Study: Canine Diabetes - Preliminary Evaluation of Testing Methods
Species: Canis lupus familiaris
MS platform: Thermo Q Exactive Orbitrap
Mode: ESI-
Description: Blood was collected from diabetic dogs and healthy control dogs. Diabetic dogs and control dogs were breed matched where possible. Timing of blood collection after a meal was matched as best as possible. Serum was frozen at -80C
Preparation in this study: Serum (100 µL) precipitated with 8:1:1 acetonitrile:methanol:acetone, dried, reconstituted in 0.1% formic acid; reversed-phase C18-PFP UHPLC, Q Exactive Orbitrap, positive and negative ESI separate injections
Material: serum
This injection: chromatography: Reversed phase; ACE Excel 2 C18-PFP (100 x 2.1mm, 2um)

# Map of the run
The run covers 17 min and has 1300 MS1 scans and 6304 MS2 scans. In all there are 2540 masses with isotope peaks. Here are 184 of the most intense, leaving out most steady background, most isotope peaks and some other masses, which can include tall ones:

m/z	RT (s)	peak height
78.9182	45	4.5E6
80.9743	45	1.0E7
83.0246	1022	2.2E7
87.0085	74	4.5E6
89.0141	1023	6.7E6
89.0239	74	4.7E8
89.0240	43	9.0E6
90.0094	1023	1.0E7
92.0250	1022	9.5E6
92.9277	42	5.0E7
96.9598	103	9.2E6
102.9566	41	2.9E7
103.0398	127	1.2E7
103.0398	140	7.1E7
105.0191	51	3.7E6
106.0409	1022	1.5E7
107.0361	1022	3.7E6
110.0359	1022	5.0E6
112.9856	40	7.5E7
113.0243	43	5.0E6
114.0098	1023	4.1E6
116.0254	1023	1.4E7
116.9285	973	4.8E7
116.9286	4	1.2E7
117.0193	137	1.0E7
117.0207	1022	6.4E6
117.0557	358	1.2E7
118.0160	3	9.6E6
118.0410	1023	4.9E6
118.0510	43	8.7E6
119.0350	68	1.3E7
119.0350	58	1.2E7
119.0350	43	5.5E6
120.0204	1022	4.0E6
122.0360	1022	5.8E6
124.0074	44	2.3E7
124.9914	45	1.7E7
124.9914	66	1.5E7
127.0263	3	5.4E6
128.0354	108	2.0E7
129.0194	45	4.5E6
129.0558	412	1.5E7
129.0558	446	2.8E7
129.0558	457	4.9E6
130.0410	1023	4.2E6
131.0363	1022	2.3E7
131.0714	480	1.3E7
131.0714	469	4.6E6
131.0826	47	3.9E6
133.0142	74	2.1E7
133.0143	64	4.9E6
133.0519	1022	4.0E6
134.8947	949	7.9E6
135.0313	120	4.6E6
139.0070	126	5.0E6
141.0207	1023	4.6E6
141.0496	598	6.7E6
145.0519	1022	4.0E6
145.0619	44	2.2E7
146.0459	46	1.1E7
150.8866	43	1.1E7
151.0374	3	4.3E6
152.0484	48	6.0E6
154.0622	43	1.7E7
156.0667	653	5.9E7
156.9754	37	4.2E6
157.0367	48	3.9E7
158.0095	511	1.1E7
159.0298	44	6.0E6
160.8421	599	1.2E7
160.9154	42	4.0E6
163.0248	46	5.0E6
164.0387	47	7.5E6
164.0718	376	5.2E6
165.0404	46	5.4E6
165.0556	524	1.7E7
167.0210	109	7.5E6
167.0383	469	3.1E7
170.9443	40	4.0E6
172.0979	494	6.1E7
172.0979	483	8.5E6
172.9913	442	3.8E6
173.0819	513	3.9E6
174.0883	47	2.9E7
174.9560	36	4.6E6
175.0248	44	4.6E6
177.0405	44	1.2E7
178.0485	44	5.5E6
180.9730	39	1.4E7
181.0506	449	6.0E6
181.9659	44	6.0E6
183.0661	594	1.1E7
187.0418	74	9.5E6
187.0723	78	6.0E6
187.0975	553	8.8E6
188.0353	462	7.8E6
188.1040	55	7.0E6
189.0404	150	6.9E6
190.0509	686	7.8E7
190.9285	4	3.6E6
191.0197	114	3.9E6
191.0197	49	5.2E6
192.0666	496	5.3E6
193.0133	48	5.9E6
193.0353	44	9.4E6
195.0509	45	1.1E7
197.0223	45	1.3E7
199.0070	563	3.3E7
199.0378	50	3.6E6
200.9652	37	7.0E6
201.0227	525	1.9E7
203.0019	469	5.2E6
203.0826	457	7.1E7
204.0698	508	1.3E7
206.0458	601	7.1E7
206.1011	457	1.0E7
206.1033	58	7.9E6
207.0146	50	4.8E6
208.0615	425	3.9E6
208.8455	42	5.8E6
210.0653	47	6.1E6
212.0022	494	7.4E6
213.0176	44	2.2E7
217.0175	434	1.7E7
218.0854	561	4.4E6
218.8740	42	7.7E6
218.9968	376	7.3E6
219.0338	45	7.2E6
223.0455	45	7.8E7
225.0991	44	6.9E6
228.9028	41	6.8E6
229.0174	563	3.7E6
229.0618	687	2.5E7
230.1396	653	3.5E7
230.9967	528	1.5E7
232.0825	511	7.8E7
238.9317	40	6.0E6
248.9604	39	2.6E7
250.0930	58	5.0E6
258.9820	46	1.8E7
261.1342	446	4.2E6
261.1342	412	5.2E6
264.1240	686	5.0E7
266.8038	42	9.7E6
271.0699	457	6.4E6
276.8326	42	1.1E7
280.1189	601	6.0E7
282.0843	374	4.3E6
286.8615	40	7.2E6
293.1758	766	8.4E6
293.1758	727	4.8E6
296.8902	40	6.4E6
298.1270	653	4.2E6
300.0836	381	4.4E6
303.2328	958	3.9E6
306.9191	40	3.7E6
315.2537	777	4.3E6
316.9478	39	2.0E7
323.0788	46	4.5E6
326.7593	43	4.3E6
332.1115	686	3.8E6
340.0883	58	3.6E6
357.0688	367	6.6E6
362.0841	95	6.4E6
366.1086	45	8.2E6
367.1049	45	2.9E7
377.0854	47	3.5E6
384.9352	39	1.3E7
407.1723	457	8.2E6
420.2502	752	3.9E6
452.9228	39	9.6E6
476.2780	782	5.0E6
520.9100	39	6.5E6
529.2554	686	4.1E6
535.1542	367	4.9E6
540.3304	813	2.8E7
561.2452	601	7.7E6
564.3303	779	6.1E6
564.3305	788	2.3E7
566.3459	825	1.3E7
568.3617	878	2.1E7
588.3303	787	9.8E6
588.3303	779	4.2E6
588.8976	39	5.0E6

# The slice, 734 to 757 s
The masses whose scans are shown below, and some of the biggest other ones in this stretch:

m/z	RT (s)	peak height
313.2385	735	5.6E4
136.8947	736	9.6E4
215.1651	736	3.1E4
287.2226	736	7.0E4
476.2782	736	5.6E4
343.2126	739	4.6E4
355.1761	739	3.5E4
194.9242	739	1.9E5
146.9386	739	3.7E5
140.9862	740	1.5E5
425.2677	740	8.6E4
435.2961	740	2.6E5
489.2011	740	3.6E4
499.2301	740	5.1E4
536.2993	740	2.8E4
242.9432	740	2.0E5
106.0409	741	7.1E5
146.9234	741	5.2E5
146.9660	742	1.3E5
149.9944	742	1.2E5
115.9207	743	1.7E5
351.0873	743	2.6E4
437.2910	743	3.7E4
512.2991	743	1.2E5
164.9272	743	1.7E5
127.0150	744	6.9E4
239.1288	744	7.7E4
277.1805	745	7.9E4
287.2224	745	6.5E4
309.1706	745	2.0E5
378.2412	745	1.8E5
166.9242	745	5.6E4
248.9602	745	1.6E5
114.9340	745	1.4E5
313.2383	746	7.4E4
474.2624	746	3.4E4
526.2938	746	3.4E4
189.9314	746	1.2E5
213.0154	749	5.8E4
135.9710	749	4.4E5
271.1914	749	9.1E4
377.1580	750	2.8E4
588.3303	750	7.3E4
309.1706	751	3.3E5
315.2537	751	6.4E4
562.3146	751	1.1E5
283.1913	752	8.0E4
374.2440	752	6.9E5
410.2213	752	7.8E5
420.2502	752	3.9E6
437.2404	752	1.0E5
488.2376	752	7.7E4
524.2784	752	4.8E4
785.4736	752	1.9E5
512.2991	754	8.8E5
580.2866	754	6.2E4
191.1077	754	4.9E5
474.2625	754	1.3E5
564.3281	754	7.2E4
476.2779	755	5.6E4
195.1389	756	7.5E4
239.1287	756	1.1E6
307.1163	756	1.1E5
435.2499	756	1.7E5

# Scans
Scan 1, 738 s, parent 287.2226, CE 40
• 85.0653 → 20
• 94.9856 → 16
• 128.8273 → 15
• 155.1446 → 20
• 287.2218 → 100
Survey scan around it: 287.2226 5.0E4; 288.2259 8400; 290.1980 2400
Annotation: Composition C16H31O4-; not identified further. (p = 0.96).
Peak assignments: m/z 85.0653 C5H9O-; m/z 155.1446 C10H19O- loss of C6H12O3; m/z 287.2218 C16H31O4- precursor

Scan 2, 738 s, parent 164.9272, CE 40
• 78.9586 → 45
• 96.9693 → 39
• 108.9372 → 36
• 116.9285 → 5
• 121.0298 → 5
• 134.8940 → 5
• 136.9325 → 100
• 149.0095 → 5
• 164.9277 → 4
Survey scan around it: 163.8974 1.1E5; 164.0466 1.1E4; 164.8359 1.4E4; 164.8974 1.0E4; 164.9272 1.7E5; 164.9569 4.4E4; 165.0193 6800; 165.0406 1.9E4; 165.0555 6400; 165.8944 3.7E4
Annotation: Reads as inorganic or metal-containing ion. (p = 0.80)

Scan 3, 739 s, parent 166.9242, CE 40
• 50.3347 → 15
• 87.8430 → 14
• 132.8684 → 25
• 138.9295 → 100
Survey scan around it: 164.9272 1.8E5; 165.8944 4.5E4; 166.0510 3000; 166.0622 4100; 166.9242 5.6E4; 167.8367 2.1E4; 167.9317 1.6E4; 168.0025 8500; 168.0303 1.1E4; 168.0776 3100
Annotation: Reads as inorganic or metal-containing ion. A better scan would help confirm this. (p = 0.78)

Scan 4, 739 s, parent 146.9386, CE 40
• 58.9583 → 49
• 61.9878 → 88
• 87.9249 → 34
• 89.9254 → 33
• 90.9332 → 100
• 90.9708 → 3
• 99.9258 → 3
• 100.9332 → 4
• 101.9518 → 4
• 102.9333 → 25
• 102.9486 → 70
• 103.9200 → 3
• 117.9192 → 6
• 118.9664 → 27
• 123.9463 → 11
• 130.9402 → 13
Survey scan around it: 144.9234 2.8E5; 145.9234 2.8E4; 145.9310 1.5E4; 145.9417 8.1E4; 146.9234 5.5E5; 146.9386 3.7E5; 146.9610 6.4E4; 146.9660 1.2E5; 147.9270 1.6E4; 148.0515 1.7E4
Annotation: Reads as inorganic or metal-containing ion. (p = 0.80) The spectrum may be mixed.

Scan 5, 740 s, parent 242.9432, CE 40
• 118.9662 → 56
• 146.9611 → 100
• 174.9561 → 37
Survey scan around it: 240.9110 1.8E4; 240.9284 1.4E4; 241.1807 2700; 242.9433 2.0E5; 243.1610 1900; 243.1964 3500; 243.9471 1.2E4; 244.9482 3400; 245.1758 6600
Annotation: Reads as inorganic or metal-containing ion. A better scan would help confirm this. (p = 0.78)

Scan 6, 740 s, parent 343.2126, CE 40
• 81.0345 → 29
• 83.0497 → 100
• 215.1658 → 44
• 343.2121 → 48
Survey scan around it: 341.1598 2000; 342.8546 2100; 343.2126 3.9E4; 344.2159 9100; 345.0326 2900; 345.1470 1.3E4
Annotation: Ion C18H31O6-, likely [M-H]- of C18H32O6; structure open. (p = 1.00).
Candidates for C18H32O6 [M-H]-, with the chance of each: O=C(O)CCCCCCCCCCCOC(=O)CCCCC(=O)O (in silico) (0.16); other (0.84)
Peak assignments: m/z 81.0345 C5H5O-; m/z 83.0497 C5H7O-; m/z 215.1658 C12H23O3- loss of C6H8O3; m/z 343.2121 C18H31O6- precursor

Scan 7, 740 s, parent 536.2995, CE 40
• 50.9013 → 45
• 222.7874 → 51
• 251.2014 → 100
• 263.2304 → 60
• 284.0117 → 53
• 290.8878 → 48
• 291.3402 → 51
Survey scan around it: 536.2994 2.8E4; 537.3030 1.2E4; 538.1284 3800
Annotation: Ion formula probably C25H47NO9P-. This ion alone may not settle the call. Much of the strong signal is not assigned to this ion.

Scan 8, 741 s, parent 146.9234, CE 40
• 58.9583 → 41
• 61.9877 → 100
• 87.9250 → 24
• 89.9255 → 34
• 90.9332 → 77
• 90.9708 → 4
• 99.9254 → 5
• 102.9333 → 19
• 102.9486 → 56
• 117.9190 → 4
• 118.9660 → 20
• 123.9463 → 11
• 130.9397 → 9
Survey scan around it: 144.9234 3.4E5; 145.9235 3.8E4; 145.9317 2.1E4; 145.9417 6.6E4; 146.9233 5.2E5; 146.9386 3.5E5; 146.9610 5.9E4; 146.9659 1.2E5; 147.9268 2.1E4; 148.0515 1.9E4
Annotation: Reads as inorganic or metal-containing ion. (p = 0.80) The spectrum may be mixed.

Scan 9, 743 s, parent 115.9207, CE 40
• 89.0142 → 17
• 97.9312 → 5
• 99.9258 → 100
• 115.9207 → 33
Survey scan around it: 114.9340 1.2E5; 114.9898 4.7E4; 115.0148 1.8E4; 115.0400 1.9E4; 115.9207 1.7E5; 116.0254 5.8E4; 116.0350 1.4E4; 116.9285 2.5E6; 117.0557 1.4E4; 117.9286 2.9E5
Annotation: Reads as inorganic or metal-containing ion. A better scan would help confirm this. (p = 0.78)

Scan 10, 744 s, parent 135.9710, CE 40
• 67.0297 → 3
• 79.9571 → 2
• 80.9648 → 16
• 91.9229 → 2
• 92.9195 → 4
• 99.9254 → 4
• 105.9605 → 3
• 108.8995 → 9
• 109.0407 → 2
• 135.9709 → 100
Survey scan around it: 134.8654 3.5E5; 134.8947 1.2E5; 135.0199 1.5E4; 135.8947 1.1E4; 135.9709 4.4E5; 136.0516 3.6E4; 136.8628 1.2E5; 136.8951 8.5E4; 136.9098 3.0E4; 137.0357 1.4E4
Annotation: Ion C2H2NO4S-, likely [M-H]- of C2H3NO4S; structure open.

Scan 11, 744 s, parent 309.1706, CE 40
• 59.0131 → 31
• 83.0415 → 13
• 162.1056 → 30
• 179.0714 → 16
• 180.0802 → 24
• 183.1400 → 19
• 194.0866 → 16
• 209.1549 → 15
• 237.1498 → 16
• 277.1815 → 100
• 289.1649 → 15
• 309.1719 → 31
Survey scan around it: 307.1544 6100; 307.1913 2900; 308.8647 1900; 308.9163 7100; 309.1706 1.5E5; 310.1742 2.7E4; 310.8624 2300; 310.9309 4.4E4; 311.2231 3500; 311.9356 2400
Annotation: Ion formula probably C17H25O5-. (p = 0.89).
Peak assignments: m/z 59.0131 C2H3O2-; m/z 162.1056 C11H14O-•; m/z 179.0714 C10H11O3- loss of C7H14O2; m/z 180.0802 C10H12O3-•; m/z 183.1400 C11H19O2- loss of C6H6O3; m/z 209.1549 C13H21O2- loss of C4H4O3; m/z 237.1498 C14H21O3- loss of C3H4O2; m/z 309.1719 C17H25O5- precursor

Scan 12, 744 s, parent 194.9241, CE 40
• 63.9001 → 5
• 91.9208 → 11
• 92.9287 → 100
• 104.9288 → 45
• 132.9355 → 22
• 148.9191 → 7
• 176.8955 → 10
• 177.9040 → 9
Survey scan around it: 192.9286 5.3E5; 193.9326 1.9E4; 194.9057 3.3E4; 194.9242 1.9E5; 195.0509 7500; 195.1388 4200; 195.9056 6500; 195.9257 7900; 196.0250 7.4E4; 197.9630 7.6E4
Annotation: Reads as inorganic or metal-containing ion. (p = 0.80)

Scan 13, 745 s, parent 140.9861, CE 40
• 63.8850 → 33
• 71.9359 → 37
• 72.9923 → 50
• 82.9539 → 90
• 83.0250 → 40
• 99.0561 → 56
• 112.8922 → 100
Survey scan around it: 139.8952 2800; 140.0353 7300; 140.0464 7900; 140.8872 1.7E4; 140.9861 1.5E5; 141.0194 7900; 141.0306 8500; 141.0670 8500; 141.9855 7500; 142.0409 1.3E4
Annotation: Reads as inorganic or metal-containing ion. A better scan would help confirm this. (p = 0.78)

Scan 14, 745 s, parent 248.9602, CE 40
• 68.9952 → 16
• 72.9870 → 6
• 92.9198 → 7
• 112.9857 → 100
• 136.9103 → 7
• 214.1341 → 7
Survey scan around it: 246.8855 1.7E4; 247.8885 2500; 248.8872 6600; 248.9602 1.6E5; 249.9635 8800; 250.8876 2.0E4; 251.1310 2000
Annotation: Reads as inorganic or metal-containing ion. (p = 0.80)

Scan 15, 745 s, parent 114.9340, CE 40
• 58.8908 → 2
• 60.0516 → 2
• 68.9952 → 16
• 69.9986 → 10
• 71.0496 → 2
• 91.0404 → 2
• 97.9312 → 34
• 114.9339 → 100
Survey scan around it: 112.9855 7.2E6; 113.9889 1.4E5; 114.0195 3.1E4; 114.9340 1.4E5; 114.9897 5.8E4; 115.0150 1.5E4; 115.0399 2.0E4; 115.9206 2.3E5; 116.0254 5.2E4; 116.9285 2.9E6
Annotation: Reads as inorganic or metal-containing ion. A better scan would help confirm this. (p = 0.77)

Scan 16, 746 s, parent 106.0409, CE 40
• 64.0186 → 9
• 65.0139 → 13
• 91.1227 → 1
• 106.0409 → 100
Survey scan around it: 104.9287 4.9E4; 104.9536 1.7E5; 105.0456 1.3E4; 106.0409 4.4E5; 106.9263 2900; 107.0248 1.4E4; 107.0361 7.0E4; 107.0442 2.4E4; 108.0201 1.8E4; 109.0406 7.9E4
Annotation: Ion C5H4N3-, likely [M-H]- of C5H5N3; structure open. A better scan would help confirm this. (p = 0.92).
Peak assignments: m/z 64.0186 C4H2N- loss of CH2N2; m/z 65.0139 C3HN2- loss of C2H3N; m/z 106.0409 C5H4N3- precursor

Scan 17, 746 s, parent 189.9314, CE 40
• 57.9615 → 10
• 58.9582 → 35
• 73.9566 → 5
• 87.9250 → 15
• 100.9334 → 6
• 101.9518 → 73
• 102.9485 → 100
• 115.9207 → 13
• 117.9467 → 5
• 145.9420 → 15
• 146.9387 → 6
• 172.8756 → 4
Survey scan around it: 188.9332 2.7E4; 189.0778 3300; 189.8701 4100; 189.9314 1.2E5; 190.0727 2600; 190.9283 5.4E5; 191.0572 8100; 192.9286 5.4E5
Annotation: Reads as inorganic or metal-containing ion. (p = 0.80)

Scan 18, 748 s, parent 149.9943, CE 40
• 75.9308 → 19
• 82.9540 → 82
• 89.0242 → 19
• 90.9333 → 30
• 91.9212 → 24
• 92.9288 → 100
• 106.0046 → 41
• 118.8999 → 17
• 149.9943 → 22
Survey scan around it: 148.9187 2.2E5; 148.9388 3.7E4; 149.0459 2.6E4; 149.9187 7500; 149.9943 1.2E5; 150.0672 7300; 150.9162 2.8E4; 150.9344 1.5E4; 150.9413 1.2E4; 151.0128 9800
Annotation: Reads as inorganic or metal-containing ion. (p = 0.80)

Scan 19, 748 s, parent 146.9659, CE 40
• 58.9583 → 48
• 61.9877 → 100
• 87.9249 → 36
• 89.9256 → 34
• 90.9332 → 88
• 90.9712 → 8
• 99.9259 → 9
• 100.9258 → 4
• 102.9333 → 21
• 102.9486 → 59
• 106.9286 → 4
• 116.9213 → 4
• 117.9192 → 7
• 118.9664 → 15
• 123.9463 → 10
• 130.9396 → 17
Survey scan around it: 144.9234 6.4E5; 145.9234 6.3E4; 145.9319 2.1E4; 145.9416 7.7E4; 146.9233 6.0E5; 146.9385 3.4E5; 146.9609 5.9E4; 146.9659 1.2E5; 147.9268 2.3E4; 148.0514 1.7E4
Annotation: Reads as inorganic or metal-containing ion. (p = 0.80) The spectrum may be mixed.

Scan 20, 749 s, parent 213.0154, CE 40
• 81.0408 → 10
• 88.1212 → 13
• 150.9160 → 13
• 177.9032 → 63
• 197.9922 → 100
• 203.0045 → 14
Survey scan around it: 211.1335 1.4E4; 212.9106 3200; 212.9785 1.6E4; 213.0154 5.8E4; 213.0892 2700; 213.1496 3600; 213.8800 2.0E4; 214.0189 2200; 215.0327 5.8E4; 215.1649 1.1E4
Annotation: Ion formula probably C7H5N2O6-. A better scan would help confirm this. Much of the strong signal is not assigned to this ion.

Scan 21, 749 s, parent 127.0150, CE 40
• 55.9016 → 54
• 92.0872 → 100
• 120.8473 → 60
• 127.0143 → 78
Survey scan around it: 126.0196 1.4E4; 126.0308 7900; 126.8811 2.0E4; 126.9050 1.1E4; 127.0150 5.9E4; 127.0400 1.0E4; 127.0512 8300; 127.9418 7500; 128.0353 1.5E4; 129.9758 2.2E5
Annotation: Ion formula probably C4H3N2O3-.

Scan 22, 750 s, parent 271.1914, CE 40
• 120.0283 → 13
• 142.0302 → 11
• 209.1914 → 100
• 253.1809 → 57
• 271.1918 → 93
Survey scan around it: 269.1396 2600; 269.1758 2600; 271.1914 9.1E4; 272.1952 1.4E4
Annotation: Ion C15H27O4-, likely [M-H]- of C15H28O4; structure open. (p = 0.98). Class: Fatty Acyls.
Candidates for C15H28O4 [M-H]-, with the chance of each: Pentadecanedioic acid, O=C(O)CCCCCCCCCCCCCC(=O)O (0.46); 2,6,10-trimethyldodecanedioic acid, CC(CCCC(C)CC(=O)O)CCCC(C)C(=O)O (0.04); other (0.50)
Peak assignments: m/z 209.1914 C14H25O- loss of CH2O3; m/z 253.1809 C15H25O3- loss of H2O; m/z 271.1918 C15H27O4- precursor

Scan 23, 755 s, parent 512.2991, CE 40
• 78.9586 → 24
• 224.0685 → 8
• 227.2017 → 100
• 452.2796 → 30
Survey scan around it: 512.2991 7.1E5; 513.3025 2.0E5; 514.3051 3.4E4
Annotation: Fragments are those of a lysophosphatidylcholine. Mass fits LPC 14:0, C22H46NO7P, as [M+HCOO]-. The spectrum gives chain length, not branching or attachment site.
Peak assignments: m/z 78.9586 O3P-; m/z 224.0685 C7H15NO5P-; m/z 227.2017 C14H27O2-; m/z 452.2796 C21H43NO7P- loss of C2H4O2

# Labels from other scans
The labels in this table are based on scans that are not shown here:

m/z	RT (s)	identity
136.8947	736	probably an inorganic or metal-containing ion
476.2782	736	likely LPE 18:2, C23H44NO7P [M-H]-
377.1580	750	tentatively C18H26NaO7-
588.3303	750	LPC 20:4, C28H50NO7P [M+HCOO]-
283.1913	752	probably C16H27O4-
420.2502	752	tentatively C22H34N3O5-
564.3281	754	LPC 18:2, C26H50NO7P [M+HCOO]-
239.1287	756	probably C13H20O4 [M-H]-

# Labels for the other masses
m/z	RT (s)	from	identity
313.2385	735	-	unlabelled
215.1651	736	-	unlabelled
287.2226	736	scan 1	C16H31O4-
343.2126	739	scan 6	probably C18H32O6 [M-H]-
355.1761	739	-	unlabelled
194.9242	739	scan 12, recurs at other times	probably an inorganic or metal-containing ion (perhaps background, or a peak's tail)
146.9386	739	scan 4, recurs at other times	probably an inorganic or metal-containing ion (perhaps background, or a peak's tail)
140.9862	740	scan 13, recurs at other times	probably an inorganic or metal-containing ion (perhaps background, or a peak's tail)
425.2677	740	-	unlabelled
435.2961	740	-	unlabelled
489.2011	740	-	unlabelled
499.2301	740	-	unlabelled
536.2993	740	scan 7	tentatively C25H47NO9P- (the spectrum may be mixed)
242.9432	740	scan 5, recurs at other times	probably an inorganic or metal-containing ion (perhaps background, or a peak's tail)
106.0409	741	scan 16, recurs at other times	probably C5H5N3 [M-H]- (perhaps background, or a peak's tail)
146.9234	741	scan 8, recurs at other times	probably an inorganic or metal-containing ion (perhaps background, or a peak's tail)
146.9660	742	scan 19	probably an inorganic or metal-containing ion
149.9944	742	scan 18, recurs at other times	probably an inorganic or metal-containing ion (perhaps background, or a peak's tail)
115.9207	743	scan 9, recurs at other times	probably an inorganic or metal-containing ion (perhaps background, or a peak's tail)
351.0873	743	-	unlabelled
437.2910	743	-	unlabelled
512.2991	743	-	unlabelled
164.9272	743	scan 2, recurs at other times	probably an inorganic or metal-containing ion (perhaps background, or a peak's tail)
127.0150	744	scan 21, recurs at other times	tentatively C4H3N2O3- (perhaps background, or a peak's tail)
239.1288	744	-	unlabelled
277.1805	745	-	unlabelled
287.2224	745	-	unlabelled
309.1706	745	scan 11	tentatively C17H25O5-
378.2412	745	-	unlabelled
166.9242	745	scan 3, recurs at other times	probably an inorganic or metal-containing ion (perhaps background, or a peak's tail)
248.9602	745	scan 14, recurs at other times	probably an inorganic or metal-containing ion (perhaps background, or a peak's tail)
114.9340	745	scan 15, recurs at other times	probably an inorganic or metal-containing ion (perhaps background, or a peak's tail)
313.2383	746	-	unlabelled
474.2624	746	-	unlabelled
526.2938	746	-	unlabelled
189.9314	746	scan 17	probably an inorganic or metal-containing ion
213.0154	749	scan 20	tentatively C7H5N2O6- (the spectrum may be mixed)
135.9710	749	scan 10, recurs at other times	probably C2H3NO4S [M-H]- (perhaps background, or a peak's tail)
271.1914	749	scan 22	probably C15H28O4 [M-H]-
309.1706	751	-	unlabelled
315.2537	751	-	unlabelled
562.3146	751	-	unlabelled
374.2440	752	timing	probably [M-H]- of the molecule that gives 420.2502 (tentatively C21H33N3O3)
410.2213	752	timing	probably [M+Cl]- of the molecule that gives 420.2502 (tentatively C21H33N3O3)
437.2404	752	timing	probably [M+NO3]- of the molecule that gives 420.2502 (tentatively C21H33N3O3)
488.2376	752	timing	probably [M+HCOO+HCOONa]- of the molecule that gives 420.2502 (tentatively C21H33N3O3)
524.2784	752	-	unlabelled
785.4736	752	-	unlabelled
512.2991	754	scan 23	LPC 14:0, C22H46NO7P [M+HCOO]-
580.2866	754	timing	probably [M+HCOO+HCOONa]- of the molecule that gives 512.2991 (LPC 14:0)
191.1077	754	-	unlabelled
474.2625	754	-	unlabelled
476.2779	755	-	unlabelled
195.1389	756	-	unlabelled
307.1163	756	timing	probably [M-H+HCOONa]- of the molecule that gives 239.1287 (C13H20O4)
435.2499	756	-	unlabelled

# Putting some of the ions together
- At 752 s, 5 masses probably come from one molecule, C21H33N3O3: 420.2502 [M+HCOO]-, 374.2440 [M-H]-, 410.2213 [M+Cl]-, 437.2404 [M+NO3]- and 488.2376 [M+HCOO+HCOONa]-.
- At 754 s, 2 masses probably come from one molecule, LPC 14:0 (C22H46NO7P): 512.2991 [M+HCOO]- and 580.2866 [M+HCOO+HCOONa]-.
- At 756 s, 2 masses probably come from one molecule, C13H20O4: 239.1287 [M-H]- and 307.1163 [M-H+HCOONa]-.